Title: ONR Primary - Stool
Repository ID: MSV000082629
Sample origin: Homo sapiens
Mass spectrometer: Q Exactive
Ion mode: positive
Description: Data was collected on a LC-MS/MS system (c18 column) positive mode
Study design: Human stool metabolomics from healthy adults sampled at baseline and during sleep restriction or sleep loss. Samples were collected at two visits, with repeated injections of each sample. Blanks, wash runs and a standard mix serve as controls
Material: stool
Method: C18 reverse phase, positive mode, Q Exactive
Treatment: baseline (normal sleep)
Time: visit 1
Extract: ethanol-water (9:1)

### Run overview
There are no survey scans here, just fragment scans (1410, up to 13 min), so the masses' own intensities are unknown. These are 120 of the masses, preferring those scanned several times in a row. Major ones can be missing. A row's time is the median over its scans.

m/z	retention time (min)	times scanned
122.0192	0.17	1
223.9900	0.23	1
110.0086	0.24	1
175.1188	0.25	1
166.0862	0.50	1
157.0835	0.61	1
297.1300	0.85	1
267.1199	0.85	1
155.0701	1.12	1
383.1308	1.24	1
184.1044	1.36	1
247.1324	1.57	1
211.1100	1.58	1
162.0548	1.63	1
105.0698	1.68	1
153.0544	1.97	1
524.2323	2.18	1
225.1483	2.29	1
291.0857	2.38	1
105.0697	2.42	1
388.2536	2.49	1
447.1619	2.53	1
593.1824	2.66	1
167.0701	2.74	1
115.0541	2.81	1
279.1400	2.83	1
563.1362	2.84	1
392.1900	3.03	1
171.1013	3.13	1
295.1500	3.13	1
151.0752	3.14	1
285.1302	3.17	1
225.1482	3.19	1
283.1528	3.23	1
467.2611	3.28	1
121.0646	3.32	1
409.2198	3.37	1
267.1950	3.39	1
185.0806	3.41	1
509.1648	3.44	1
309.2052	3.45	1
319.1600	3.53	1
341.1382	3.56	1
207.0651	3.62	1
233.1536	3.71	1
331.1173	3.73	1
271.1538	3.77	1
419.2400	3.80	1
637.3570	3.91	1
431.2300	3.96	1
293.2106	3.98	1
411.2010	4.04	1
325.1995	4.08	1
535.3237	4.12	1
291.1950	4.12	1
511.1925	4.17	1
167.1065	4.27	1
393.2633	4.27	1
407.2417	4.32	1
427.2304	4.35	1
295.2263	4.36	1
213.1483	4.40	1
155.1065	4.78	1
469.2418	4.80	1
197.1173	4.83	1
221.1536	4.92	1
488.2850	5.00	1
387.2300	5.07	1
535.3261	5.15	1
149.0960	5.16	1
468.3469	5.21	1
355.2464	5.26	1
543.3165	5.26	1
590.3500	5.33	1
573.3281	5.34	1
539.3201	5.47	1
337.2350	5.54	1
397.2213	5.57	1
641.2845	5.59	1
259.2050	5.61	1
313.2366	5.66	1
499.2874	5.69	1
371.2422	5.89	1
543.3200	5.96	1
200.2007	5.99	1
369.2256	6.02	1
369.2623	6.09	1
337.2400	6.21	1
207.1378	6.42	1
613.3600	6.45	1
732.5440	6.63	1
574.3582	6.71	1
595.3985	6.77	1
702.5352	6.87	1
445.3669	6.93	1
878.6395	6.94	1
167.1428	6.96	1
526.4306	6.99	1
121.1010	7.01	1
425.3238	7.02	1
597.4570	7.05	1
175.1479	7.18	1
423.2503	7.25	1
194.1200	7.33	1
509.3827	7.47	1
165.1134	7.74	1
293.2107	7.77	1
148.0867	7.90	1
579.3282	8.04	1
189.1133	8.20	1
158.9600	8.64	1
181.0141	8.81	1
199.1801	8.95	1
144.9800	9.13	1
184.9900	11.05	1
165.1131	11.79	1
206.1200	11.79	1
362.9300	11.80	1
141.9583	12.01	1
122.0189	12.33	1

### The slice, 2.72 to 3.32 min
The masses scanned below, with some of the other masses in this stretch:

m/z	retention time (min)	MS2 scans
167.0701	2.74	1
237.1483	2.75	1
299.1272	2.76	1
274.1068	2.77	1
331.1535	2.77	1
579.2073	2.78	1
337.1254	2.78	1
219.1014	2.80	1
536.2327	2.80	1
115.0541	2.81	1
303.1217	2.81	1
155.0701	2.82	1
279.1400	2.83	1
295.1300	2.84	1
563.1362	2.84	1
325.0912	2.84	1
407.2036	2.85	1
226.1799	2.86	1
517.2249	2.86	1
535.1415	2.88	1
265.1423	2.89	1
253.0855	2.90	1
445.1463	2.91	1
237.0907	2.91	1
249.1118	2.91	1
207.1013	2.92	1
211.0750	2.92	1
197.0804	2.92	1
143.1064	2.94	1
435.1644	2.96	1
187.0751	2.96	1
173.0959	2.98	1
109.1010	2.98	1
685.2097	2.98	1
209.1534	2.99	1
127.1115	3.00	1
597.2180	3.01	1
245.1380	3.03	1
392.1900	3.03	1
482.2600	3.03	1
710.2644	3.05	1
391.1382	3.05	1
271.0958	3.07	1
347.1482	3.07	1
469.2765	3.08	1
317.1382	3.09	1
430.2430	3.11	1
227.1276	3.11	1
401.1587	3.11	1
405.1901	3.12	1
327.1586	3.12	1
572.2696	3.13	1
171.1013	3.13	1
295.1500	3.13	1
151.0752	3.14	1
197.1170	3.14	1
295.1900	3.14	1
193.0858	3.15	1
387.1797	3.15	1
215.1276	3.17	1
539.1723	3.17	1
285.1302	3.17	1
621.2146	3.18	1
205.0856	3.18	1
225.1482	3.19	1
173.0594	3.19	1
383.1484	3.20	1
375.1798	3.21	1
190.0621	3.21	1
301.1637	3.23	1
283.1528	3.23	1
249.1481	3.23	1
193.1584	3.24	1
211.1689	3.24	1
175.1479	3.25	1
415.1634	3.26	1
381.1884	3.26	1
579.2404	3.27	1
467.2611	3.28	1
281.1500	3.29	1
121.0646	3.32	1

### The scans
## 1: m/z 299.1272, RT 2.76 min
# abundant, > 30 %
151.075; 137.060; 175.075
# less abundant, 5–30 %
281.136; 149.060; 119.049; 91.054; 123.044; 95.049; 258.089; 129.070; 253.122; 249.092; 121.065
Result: Ion formula C18H19O4+; adduct and structure open. (p = 0.99).
Annotated peaks: 91.054 C7H7+; 95.049 C6H7O+; 119.049 C8H7O+ loss of C10H12O3; 121.065 C8H9O+ loss of C10H10O3; 123.044 C7H7O2+ loss of C11H12O2; 129.070 C10H9+ loss of C8H10O4; 137.060 C8H9O2+ loss of C10H10O2; 149.060 C9H9O2+ loss of C9H10O2; 151.075 C9H11O2+ loss of C9H8O2; 175.075 C11H11O2+ loss of C7H8O2; 253.122 C17H17O2+ loss of CH2O2; 258.089 C15H14O4+•

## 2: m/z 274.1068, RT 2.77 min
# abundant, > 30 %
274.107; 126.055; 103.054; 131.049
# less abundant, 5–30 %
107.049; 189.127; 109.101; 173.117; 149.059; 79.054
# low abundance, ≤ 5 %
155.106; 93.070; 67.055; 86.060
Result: Ion formula C15H16NO4+; adduct and structure open. (p = 1.00).
Chance of each structure for C15H15NO4 [M+H]+: Cc1cc(O)cc(=O)n1C(Cc1ccccc1)C(=O)O, p=18%; Cc1c(O)c(=O)ccn1C(Cc1ccccc1)C(=O)O, p=16%; none of these, p=66%
Annotated peaks: 67.055 C5H7+; 79.054 C6H7+ loss of C9H9NO4; 86.060 C4H8NO+ loss of C11H8O3; 93.070 C7H9+ loss of C8H7NO4; 103.054 C8H7+ loss of C7H9NO4; 107.049 C7H7O+ loss of C8H9NO3; 126.055 C6H8NO2+ loss of C9H8O2; 131.049 C9H7O+ loss of C6H9NO3; 149.059 C9H9O2+ loss of C6H7NO2; 274.107 C15H16NO4+ precursor

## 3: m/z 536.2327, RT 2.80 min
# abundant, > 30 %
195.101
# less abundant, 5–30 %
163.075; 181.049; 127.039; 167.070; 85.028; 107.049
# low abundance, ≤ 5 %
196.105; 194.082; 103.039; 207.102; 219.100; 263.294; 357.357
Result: Ion C23H38NO13+, likely [M+NH4]+ of C23H34O13; structure open. (p = 0.98).
Annotated peaks: 85.028 C4H5O2+; 107.049 C7H7O+; 127.039 C6H7O3+; 163.075 C10H11O2+; 167.070 C9H11O3+; 181.049 C9H9O4+; 195.101 C11H15O3+

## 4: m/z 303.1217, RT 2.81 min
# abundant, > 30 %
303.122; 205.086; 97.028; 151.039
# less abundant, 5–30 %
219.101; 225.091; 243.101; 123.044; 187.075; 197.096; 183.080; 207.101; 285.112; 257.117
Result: The ion is best explained as C17H19O5+.
Annotated peaks: 97.028 C5H5O2+; 123.044 C7H7O2+ loss of C10H12O3; 151.039 C8H7O3+ loss of C9H12O2; 183.080 C13H11O+ loss of C4H8O4; 187.075 C12H11O2+ loss of C5H8O3; 197.096 C14H13O+ loss of C3H6O4; 205.086 C12H13O3+ loss of C5H6O2; 207.101 C12H15O3+ loss of C5H4O2; 219.101 C13H15O3+ loss of C4H4O2; 225.091 C15H13O2+ loss of C2H6O3; 243.101 C15H15O3+ loss of C2H4O2; 257.117 C16H17O3+ loss of CH2O2; 285.112 C17H17O4+ loss of H2O; 303.122 C17H19O5+ precursor

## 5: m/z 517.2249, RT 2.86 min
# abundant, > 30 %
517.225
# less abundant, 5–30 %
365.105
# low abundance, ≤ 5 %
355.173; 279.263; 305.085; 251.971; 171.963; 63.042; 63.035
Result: Ion C22H38NaO12+, likely [M+Na]+ of C22H38O12; structure open. (p = 0.97).
Annotated peaks: 305.085 C10H18NaO9+; 355.173 C16H28NaO7+ loss of C6H10O5; 365.105 C12H22NaO11+ loss of C10H16O; 517.225 C22H38NaO12+ precursor

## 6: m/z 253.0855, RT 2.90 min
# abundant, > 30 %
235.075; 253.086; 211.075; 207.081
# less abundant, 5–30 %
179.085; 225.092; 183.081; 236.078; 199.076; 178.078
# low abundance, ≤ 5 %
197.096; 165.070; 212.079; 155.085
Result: Ion formula C16H13O3+; adduct and structure open. (p = 1.00).
Annotated peaks: 179.085 C14H11+ loss of C2H2O3; 183.081 C13H11O+ loss of C3H2O2; 197.096 C14H13O+ loss of C2O2; 199.076 C13H11O2+ loss of C3H2O; 207.081 C15H11O+ loss of CH2O2; 211.075 C14H11O2+ loss of C2H2O; 225.092 C15H13O2+ loss of CO; 235.075 C16H11O2+ loss of H2O; 253.086 C16H13O3+ precursor

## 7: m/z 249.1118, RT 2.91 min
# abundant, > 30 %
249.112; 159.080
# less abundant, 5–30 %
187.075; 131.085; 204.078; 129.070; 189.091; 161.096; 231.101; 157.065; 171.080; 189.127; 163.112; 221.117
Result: Ion formula C14H17O4+; adduct and structure open. (p = 1.00).
Annotated peaks: 129.070 C10H9+ loss of C4H8O4; 131.085 C10H11+ loss of C4H6O4; 157.065 C11H9O+ loss of C3H8O3; 159.080 C11H11O+ loss of C3H6O3; 161.096 C11H13O+ loss of C3H4O3; 163.112 C11H15O+ loss of C3H2O3; 171.080 C12H11O+ loss of C2H6O3; 187.075 C12H11O2+ loss of C2H6O2; 189.091 C12H13O2+ loss of C2H4O2; 204.078 C12H12O3+•; 221.117 C13H17O3+ loss of CO; 231.101 C14H15O3+ loss of H2O; 249.112 C14H17O4+ precursor

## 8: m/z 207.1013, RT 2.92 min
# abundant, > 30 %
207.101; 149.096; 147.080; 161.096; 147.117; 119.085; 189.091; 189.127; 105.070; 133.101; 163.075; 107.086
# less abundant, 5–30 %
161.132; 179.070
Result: Ion formula C12H15O3+; adduct and structure open. (p = 1.00).
Annotated peaks: 105.070 C8H9+ loss of C4H6O3; 107.086 C8H11+ loss of C4H4O3; 119.085 C9H11+ loss of C3H4O3; 133.101 C10H13+ loss of C2H2O3; 147.080 C10H11O+ loss of C2H4O2; 149.096 C10H13O+ loss of C2H2O2; 161.096 C11H13O+ loss of CH2O2; 163.075 C10H11O2+ loss of C2H4O; 179.070 C10H11O3+ loss of C2H4; 189.091 C12H13O2+ loss of H2O; 207.101 C12H15O3+ precursor

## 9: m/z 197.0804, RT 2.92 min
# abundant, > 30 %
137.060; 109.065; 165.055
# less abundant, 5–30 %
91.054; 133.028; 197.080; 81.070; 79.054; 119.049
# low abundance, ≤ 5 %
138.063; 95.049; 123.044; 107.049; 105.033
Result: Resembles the [M+H]+ spectrum of 2,6-Dimethoxy-4-methylphenol (COc1cc(C)cc(OC)c1O, m/z 169.0859); the precursor differs by +CO. That gives C10H12O4 ([M+H]+). Treat the relationship as a lead only.
Annotated peaks: 79.054 C6H7+ loss of C4H6O4; 81.070 C6H9+ loss of C4H4O4; 91.054 C7H7+ loss of C3H6O4; 95.049 C6H7O+ loss of C4H6O3; 107.049 C7H7O+ loss of C3H6O3; 109.065 C7H9O+ loss of C3H4O3; 119.049 C8H7O+ loss of C2H6O3; 123.044 C7H7O2+ loss of C3H6O2; 137.060 C8H9O2+ loss of C2H4O2; 165.055 C9H9O3+ loss of CH4O; 197.080 C10H13O4+ precursor

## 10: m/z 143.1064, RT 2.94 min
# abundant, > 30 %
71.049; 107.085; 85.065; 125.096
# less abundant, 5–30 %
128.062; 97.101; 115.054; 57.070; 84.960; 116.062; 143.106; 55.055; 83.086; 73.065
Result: Ion formula C8H15O2+; adduct and structure open. (p = 1.00).
Annotated peaks: 55.055 C4H7+ loss of C4H8O2; 57.070 C4H9+ loss of C4H6O2; 71.049 C4H7O+ loss of C4H8O; 73.065 C4H9O+ loss of C4H6O; 83.086 C6H11+ loss of C2H4O2; 85.065 C5H9O+ loss of C3H6O; 97.101 C7H13+ loss of CH2O2; 107.085 C8H11+ loss of 2 H2O; 125.096 C8H13O+ loss of H2O; 143.106 C8H15O2+ precursor

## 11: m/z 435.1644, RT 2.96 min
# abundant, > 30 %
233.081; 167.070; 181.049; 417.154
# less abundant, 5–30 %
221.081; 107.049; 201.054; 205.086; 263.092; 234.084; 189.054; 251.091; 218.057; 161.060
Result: Ion C22H27O9+, likely [M+H]+ of C22H26O9; structure open. (p = 1.00).
Chance of each structure for C22H26O9 [M+H]+: Ciwujiatone, COc1cc(C(=O)C2COC(c3cc(OC)c(O)c(OC)c3)C2CO)cc(OC)c1O, p=45%; COc1cc(C2OCC3C2COC3(O)c2cc(OC)c(O)c(OC)c2)cc(OC)c1O (in silico), p=3%; none of these, p=52%
Annotated peaks: 107.049 C7H7O+; 161.060 C10H9O2+; 167.070 C9H11O3+; 181.049 C9H9O4+; 189.054 C11H9O3+; 201.054 C12H9O3+; 205.086 C12H13O3+; 221.081 C12H13O4+; 233.081 C13H13O4+; 251.091 C13H15O5+ loss of C9H12O4; 263.092 C14H15O5+ loss of C8H12O4; 417.154 C22H25O8+ loss of H2O

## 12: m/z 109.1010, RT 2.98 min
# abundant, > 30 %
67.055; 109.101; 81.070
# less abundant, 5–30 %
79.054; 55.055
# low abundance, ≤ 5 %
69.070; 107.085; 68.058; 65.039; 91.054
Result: Ion formula C8H13+; adduct and structure open. (p = 1.00).
Annotated peaks: 55.055 C4H7+ loss of C4H6; 67.055 C5H7+ loss of C3H6; 69.070 C5H9+ loss of C3H4; 79.054 C6H7+ loss of C2H6; 81.070 C6H9+ loss of C2H4; 109.101 C8H13+ precursor

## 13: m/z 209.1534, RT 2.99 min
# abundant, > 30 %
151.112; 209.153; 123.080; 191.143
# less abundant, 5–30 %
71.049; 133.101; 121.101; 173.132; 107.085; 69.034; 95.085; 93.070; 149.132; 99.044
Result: Ion C13H21O2+, likely [M+H]+ of C13H20O2; structure open. (p = 0.79).
Chance of each structure for C13H20O2 [M+H]+: CC(=O)C=CC12OC1(C)CCCC2(C)C, p=22%; 3,5,5-trimethyl-4-(3-oxobutyl)cyclohex-2-en-1-one, CC(=O)CCC1C(C)=CC(=O)CC1(C)C, p=9%; none of these, p=69%
Annotated peaks: 69.034 C4H5O+ loss of C9H16O; 71.049 C4H7O+ loss of C9H14O; 93.070 C7H9+ loss of C6H12O2; 95.085 C7H11+ loss of C6H10O2; 99.044 C5H7O2+ loss of C8H14; 107.085 C8H11+ loss of C5H10O2; 121.101 C9H13+ loss of C4H8O2; 123.080 C8H11O+ loss of C5H10O; 133.101 C10H13+ loss of C3H8O2; 149.132 C11H17+ loss of C2H4O2; 151.112 C10H15O+ loss of C3H6O; 173.132 C13H17+ loss of 2 H2O; 191.143 C13H19O+ loss of H2O; 209.153 C13H21O2+ precursor

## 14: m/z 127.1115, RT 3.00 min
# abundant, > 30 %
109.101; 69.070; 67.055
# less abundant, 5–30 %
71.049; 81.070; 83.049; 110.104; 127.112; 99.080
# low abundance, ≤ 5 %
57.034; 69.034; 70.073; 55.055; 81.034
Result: Ion formula C8H15O+; adduct and structure open. (p = 1.00).
Chance of each structure for C8H14O [M+H]+: sulcatone, CC(=O)CCC=C(C)C, p=32%; 5-Octen-2-one, CCC=CCCC(C)=O, p=5%; 5-Methyl-5-hepten-2-one, CC=C(C)CCC(C)=O, p=5%; none of these, p=58%
Annotated peaks: 67.055 C5H7+ loss of C3H8O; 69.070 C5H9+ loss of C3H6O; 71.049 C4H7O+ loss of C4H8; 81.070 C6H9+ loss of C2H6O; 83.049 C5H7O+ loss of C3H8; 99.080 C6H11O+ loss of C2H4; 109.101 C8H13+ loss of H2O; 127.112 C8H15O+ precursor

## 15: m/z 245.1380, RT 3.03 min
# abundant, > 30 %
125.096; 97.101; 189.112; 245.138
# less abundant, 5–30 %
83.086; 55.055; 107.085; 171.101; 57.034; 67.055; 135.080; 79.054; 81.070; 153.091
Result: Level 3: related to the [M+H]+ ion of Diethyl 2-methyl-3-oxosuccinate, CCOC(=O)C(=O)C(C)C(=O)OCC, with +C3H6 (+42.0470 Da). Formula C12H20O5, [M+H]+. The link is tentative.
Annotated peaks: 55.055 C4H7+ loss of C8H14O5; 57.034 C3H5O+ loss of C9H16O4; 67.055 C5H7+ loss of C7H14O5; 79.054 C6H7+ loss of C6H14O5; 81.070 C6H9+ loss of C6H12O5; 83.086 C6H11+ loss of C6H10O5; 97.101 C7H13+ loss of C5H8O5; 107.085 C8H11+ loss of C4H10O5; 125.096 C8H13O+ loss of C4H8O4; 135.080 C9H11O+; 153.091 C9H13O2+ loss of C3H8O3; 171.101 C9H15O3+ loss of C3H6O2; 189.112 C9H17O4+ loss of C3H4O; 245.138 C12H21O5+ precursor

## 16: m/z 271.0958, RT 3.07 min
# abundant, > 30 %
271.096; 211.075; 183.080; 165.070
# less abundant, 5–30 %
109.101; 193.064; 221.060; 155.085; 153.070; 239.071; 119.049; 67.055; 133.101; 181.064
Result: Ion formula C16H15O4+; adduct and structure open. (p = 1.00). Class: Stilbenes.
Annotated peaks: 67.055 C5H7+; 119.049 C8H7O+ loss of C8H8O3; 153.070 C12H9+ loss of C4H6O4; 155.085 C12H11+ loss of C4H4O4; 165.070 C13H9+ loss of C3H6O4; 181.064 C13H9O+ loss of C3H6O3; 183.080 C13H11O+ loss of C3H4O3; 211.075 C14H11O2+ loss of C2H4O2; 221.060 C15H9O2+; 271.096 C16H15O4+ precursor

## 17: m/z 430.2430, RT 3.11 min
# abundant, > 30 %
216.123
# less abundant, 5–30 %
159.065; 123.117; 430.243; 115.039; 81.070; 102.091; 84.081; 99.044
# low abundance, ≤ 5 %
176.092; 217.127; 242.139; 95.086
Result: Ion formula C21H36NO8+; adduct and structure open. (p = 0.99). Class: Carboxylic acids and derivatives.
Annotated peaks: 81.070 C6H9+; 84.081 C5H10N+; 99.044 C5H7O2+; 102.091 C5H12NO+; 115.039 C5H7O3+; 123.117 C9H15+; 159.065 C7H11O4+; 216.123 C10H18NO4+; 430.243 C21H36NO8+ precursor

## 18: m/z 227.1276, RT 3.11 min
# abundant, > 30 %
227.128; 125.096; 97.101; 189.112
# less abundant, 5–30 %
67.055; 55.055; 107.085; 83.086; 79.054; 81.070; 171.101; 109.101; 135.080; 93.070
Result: Ion formula C12H19O4+; adduct and structure open. Possibly formed in the source. (p = 1.00).
Annotated peaks: 55.055 C4H7+ loss of C8H12O4; 67.055 C5H7+ loss of C7H12O4; 79.054 C6H7+ loss of C6H12O4; 81.070 C6H9+ loss of C6H10O4; 83.086 C6H11+ loss of C6H8O4; 93.070 C7H9+ loss of C5H10O4; 97.101 C7H13+ loss of C5H6O4; 107.085 C8H11+ loss of C4H8O4; 109.101 C8H13+ loss of C4H6O4; 125.096 C8H13O+ loss of C4H6O3; 135.080 C9H11O+ loss of C3H8O3; 171.101 C9H15O3+ loss of C3H4O; 189.112 C9H17O4+ loss of C3H2; 227.128 C12H19O4+ precursor

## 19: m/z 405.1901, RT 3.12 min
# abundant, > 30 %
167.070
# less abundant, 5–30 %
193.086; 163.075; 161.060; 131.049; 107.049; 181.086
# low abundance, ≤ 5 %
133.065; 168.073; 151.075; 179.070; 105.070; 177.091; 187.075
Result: Ion formula C22H29O7+; adduct and structure open. (p = 1.00).
Annotated peaks: 107.049 C7H7O+; 131.049 C9H7O+; 133.065 C9H9O+; 161.060 C10H9O2+; 163.075 C10H11O2+; 167.070 C9H11O3+; 181.086 C10H13O3+; 193.086 C11H13O3+

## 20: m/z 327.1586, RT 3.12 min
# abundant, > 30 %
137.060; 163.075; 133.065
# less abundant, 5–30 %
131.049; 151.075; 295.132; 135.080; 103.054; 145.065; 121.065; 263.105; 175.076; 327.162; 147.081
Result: Ion formula C20H23O4+; adduct and structure open. (p = 1.00).
Annotated peaks: 103.054 C8H7+; 121.065 C8H9O+; 131.049 C9H7O+ loss of C11H16O3; 133.065 C9H9O+ loss of C11H14O3; 135.080 C9H11O+ loss of C11H12O3; 137.060 C8H9O2+ loss of C12H14O2; 145.065 C10H9O+ loss of C10H14O3; 147.081 C10H11O+ loss of C10H12O3; 151.075 C9H11O2+ loss of C11H12O2; 163.075 C10H11O2+ loss of C10H12O2; 175.076 C11H11O2+ loss of C9H12O2; 295.132 C19H19O3+ loss of CH4O; 327.162 C20H23O4+ precursor

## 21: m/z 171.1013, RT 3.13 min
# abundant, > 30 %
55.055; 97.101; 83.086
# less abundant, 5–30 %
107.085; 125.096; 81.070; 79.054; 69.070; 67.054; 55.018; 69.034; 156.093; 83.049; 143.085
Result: Ion formula C9H15O3+; adduct and structure open. (p = 1.00). Class: Lactones.
Annotated peaks: 55.018 C3H3O+ loss of C6H12O2; 55.055 C4H7+ loss of C5H8O3; 67.054 C5H7+ loss of C4H8O3; 69.034 C4H5O+ loss of C5H10O2; 69.070 C5H9+ loss of C4H6O3; 79.054 C6H7+ loss of C3H8O3; 81.070 C6H9+ loss of C3H6O3; 83.049 C5H7O+ loss of C4H8O2; 83.086 C6H11+ loss of C3H4O3; 97.101 C7H13+ loss of C2H2O3; 107.085 C8H11+ loss of CH2O2 + H2O; 125.096 C8H13O+ loss of CH2O2

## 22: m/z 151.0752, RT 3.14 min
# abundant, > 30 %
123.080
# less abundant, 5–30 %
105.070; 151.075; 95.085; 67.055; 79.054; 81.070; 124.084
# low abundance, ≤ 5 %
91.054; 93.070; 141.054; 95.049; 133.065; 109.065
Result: Ion formula C9H11O2+; adduct and structure open. (p = 1.00).
Annotated peaks: 67.055 C5H7+ loss of C4H4O2; 79.054 C6H7+ loss of C3H4O2; 81.070 C6H9+ loss of C3H2O2; 91.054 C7H7+ loss of C2H4O2; 93.070 C7H9+ loss of C2H2O2; 95.049 C6H7O+ loss of C3H4O; 95.085 C7H11+ loss of C2O2; 105.070 C8H9+ loss of CH2O2; 123.080 C8H11O+ loss of CO; 133.065 C9H9O+ loss of H2O; 151.075 C9H11O2+ precursor

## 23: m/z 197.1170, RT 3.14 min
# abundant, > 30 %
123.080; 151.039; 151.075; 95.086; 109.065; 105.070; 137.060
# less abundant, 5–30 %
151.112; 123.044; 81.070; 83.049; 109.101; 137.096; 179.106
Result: Ion formula C11H17O3+; adduct and structure open. (p = 0.99).
Annotated peaks: 81.070 C6H9+ loss of C5H8O3; 83.049 C5H7O+ loss of C6H10O2; 95.086 C7H11+ loss of C4H6O3; 105.070 C8H9+ loss of C3H8O3; 109.065 C7H9O+ loss of C4H8O2; 109.101 C8H13+ loss of C3H4O3; 123.044 C7H7O2+ loss of C4H10O; 123.080 C8H11O+ loss of C3H6O2; 137.060 C8H9O2+ loss of C3H8O; 137.096 C9H13O+ loss of C2H4O2; 151.075 C9H11O2+ loss of C2H6O; 151.112 C10H15O+ loss of CH2O2; 179.106 C11H15O2+ loss of H2O

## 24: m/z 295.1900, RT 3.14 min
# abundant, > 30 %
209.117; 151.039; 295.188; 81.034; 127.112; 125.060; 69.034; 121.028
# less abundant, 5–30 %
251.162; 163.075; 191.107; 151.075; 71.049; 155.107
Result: Ion C17H27O4+, likely [M+H]+ of C17H26O4; structure open. (p = 0.91).
Chance of each structure for C17H26O4 [M+H]+: C=CCCCCCC(O)C(O)C(O)C#CC#CC(O)CC (in silico), p=8%; 9,10,17-trihydroxyheptadeca-4,6-diyn-3-one, CCC(=O)C#CC#CCC(O)C(O)CCCCCCCO, p=4%; none of these, p=88%
Annotated peaks: 69.034 C4H5O+; 71.049 C4H7O+; 81.034 C5H5O+; 121.028 C7H5O2+ loss of C10H22O2; 125.060 C7H9O2+ loss of C10H18O2; 127.112 C8H15O+ loss of C9H12O3; 151.039 C8H7O3+ loss of C9H20O; 151.075 C9H11O2+ loss of C8H16O2; 155.107 C9H15O2+ loss of C8H12O2; 163.075 C10H11O2+ loss of C7H16O2; 191.107 C12H15O2+ loss of C5H12O2; 209.117 C12H17O3+ loss of C5H10O; 295.188 C17H27O4+ precursor

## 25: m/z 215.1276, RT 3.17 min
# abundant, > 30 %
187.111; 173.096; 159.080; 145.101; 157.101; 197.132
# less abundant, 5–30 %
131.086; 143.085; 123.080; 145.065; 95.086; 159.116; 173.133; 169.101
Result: Ion formula C11H19O4+; adduct and structure open. A better scan would help confirm this.

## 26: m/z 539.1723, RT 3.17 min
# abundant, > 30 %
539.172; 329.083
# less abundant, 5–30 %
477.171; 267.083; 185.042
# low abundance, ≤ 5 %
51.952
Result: Ion C23H32NaO13+, likely [M+Na]+ of C23H32O13; structure open. (p = 0.75).
Chance of each structure for C23H32O13 [M+Na]+: COc1cc(C=CCO)cc(OC)c1OC1OC(COC(=O)CC(C)(O)CC(=O)O)C(O)C(O)C1O, p=37%; none of these, p=63%
Annotated peaks: 185.042 C6H10NaO5+; 267.083 C11H16NaO6+; 329.083 C12H18NaO9+; 539.172 C23H32NaO13+ precursor

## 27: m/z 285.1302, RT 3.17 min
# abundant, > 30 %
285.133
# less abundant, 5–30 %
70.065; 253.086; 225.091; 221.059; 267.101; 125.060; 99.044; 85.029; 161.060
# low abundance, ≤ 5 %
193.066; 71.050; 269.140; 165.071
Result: Fragments with one fitting formula: 99.044 C5H7O2+, 85.029 C4H5O2+, 71.050 C4H7O+, 70.065 C4H8N+. Commonly read as 70.065 (proline immonium), though other structures fit. Formula: undetermined. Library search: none.

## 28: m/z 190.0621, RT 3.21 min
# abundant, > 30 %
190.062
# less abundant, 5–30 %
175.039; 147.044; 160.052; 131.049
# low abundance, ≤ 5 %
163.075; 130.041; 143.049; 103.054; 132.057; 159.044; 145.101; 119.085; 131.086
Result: Reads as calcium adduct ion (CaC5H14N2O3+). (p = 0.51)

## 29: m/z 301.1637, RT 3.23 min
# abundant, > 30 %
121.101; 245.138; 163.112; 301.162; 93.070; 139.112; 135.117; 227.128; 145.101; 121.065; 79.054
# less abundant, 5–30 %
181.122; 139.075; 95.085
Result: Mass differences fit C6H10O5 to 139.112, C6H12O6 to 121.101. Candidate ion formulas, none certain: C15H25O6+, score 0.81. If right, neutral C15H24O6, [M+H]+. If C15H25O6+: assigned ions: 245.138 C12H21O5+, 227.128 C12H19O4+, 181.122 C11H17O2+, 163.112 C11H15O+, 145.101 C11H13+, 139.112 C9H15O+, 139.075 C8H11O2+, 135.117 C10H15+, 121.101 C9H13+, 121.065 C8H9O+, 95.085 C7H11+, 93.070 C7H9+, 79.054 C6H7+. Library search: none.

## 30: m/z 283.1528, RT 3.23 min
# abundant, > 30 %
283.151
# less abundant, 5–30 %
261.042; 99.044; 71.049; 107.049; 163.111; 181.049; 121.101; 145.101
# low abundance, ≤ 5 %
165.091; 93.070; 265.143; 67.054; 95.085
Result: Mass differences fit H2O to 265.143, C6H10O5 to 121.101. Fragments with one fitting formula: 163.111 C11H15O+, 145.101 C11H13+, 121.101 C9H13+, 107.049 C7H7O+, 99.044 C5H7O2+, 95.085 C7H11+, 93.070 C7H9+, 71.049 C4H7O+, 67.054 C5H7+. Formula: undetermined. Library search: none.

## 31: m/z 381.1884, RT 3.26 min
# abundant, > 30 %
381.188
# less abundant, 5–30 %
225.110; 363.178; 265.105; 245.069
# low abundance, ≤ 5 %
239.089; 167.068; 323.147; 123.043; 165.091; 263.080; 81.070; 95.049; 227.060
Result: Ion C18H30NaO7+, likely [M+Na]+ of C18H30O7; structure open. (p = 0.72).
Annotated peaks: 81.070 C6H9+; 95.049 C6H7O+; 123.043 C7H7O2+; 165.091 C10H13O2+; 167.068 C7H12NaO3+; 225.110 C10H18NaO4+ loss of C8H12O3; 239.089 C10H16NaO5+ loss of C8H14O2; 265.105 C12H18NaO5+ loss of C6H12O2; 323.147 C15H24NaO6+ loss of C3H6O; 363.178 C18H28NaO6+ loss of H2O; 381.188 C18H30NaO7+ precursor

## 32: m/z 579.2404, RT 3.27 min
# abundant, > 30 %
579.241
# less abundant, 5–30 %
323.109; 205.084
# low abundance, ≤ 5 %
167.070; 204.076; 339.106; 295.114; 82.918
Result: Ion C27H40NaO12+, likely [M+Na]+ of C27H40O12; structure open. A better scan would help confirm this. (p = 0.85).
Annotated peaks: 167.070 C9H11O3+; 204.076 C10H13NaO3+•; 205.084 C10H14NaO3+; 295.114 C13H20NaO6+; 339.106 C16H19O8+; 579.241 C27H40NaO12+ precursor

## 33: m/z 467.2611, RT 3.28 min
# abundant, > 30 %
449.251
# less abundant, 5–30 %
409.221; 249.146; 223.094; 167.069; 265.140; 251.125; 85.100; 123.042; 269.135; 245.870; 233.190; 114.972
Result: Ion formula probably C23H40NaO8+. (p = 0.79).
Annotated peaks: 85.100 C6H13+; 123.042 C5H8NaO2+; 223.094 C10H16NaO4+; 233.190 C16H25O+; 249.146 C13H22NaO3+; 251.125 C12H20NaO4+; 265.140 C13H22NaO4+; 449.251 C23H38NaO7+ loss of H2O

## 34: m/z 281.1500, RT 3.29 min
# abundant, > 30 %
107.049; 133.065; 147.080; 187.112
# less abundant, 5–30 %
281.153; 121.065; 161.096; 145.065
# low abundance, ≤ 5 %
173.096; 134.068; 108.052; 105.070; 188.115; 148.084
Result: Fragments with one fitting formula: 121.065 C8H9O+, 107.049 C7H7O+. Candidate ion formulas, none certain: C14H21N2O4+, score 0.13. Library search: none.

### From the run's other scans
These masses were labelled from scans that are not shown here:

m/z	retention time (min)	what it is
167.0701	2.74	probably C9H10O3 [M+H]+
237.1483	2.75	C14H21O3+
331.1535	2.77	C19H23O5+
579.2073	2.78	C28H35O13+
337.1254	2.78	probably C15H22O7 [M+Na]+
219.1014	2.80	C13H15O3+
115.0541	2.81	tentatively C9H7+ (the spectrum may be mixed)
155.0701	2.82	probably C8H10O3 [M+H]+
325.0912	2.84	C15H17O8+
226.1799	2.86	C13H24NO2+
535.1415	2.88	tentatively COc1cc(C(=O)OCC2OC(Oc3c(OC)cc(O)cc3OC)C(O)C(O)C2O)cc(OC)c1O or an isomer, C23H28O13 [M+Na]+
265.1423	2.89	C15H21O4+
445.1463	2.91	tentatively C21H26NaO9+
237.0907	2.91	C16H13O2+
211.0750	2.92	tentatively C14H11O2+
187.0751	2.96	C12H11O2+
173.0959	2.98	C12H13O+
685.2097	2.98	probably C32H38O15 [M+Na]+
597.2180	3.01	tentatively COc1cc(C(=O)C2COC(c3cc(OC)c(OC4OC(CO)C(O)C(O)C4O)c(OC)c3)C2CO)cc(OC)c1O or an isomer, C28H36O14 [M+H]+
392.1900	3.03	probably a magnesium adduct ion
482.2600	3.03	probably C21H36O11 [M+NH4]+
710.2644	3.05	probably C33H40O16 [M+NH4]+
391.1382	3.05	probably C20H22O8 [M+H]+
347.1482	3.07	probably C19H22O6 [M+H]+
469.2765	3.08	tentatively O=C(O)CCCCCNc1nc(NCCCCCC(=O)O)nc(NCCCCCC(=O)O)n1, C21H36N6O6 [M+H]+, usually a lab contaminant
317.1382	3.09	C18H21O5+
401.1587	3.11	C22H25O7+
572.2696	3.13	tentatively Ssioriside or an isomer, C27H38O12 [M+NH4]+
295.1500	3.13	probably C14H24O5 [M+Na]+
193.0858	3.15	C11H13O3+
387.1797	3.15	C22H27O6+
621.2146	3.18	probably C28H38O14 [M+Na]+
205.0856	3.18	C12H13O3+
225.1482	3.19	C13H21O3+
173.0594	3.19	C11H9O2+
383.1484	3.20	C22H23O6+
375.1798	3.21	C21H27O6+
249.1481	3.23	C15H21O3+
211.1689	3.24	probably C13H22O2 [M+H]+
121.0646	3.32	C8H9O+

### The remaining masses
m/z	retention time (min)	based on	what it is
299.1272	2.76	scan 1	C18H19O4+
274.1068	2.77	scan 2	C15H16NO4+
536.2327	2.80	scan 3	probably C23H34O13 [M+NH4]+
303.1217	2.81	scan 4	C17H19O5+
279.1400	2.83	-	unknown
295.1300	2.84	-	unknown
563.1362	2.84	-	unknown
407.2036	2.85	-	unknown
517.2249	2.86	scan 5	probably C22H38O12 [M+Na]+
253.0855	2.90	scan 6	C16H13O3+
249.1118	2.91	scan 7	C14H17O4+
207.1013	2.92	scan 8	C12H15O3+
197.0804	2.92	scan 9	probably C10H12O4 [M+H]+
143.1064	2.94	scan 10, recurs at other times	C8H15O2+ (perhaps background, or a peak's tail)
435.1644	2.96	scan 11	probably C22H26O9 [M+H]+
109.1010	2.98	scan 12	C8H13+
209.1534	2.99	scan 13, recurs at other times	probably C13H20O2 [M+H]+ (perhaps background, or a peak's tail)
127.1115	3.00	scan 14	C8H15O+
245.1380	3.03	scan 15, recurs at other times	probably C12H20O5 [M+H]+ (perhaps background, or a peak's tail)
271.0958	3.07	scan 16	C16H15O4+
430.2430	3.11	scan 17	C21H36NO8+
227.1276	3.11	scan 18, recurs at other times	C12H19O4+ (perhaps background, or a peak's tail)
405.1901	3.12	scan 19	C22H29O7+
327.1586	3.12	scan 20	C20H23O4+
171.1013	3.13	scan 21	C9H15O3+
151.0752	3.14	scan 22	C9H11O2+
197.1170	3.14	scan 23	C11H17O3+
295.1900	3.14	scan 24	probably C17H26O4 [M+H]+
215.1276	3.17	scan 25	probably C11H19O4+
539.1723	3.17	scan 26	probably C23H32O13 [M+Na]+
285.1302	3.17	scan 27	unknown
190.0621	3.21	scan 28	probably a calcium adduct ion
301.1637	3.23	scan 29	unknown
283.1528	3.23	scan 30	unknown
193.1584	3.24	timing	probably [M+H-H2O]+ of the molecule that gives 211.1689 (C13H22O2)
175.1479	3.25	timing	probably [M+H-2H2O]+ of the molecule that gives 211.1689 (C13H22O2)
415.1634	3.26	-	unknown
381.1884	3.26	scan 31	probably C18H30O7 [M+Na]+
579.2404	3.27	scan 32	probably C27H40O12 [M+Na]+
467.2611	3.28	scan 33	tentatively C23H40NaO8+
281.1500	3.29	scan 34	unknown

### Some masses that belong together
- At 3.24 min, 3 masses probably come from one molecule, C13H22O2: 211.1689 [M+H]+, 193.1584 [M+H-H2O]+ and 175.1479 [M+H-2H2O]+.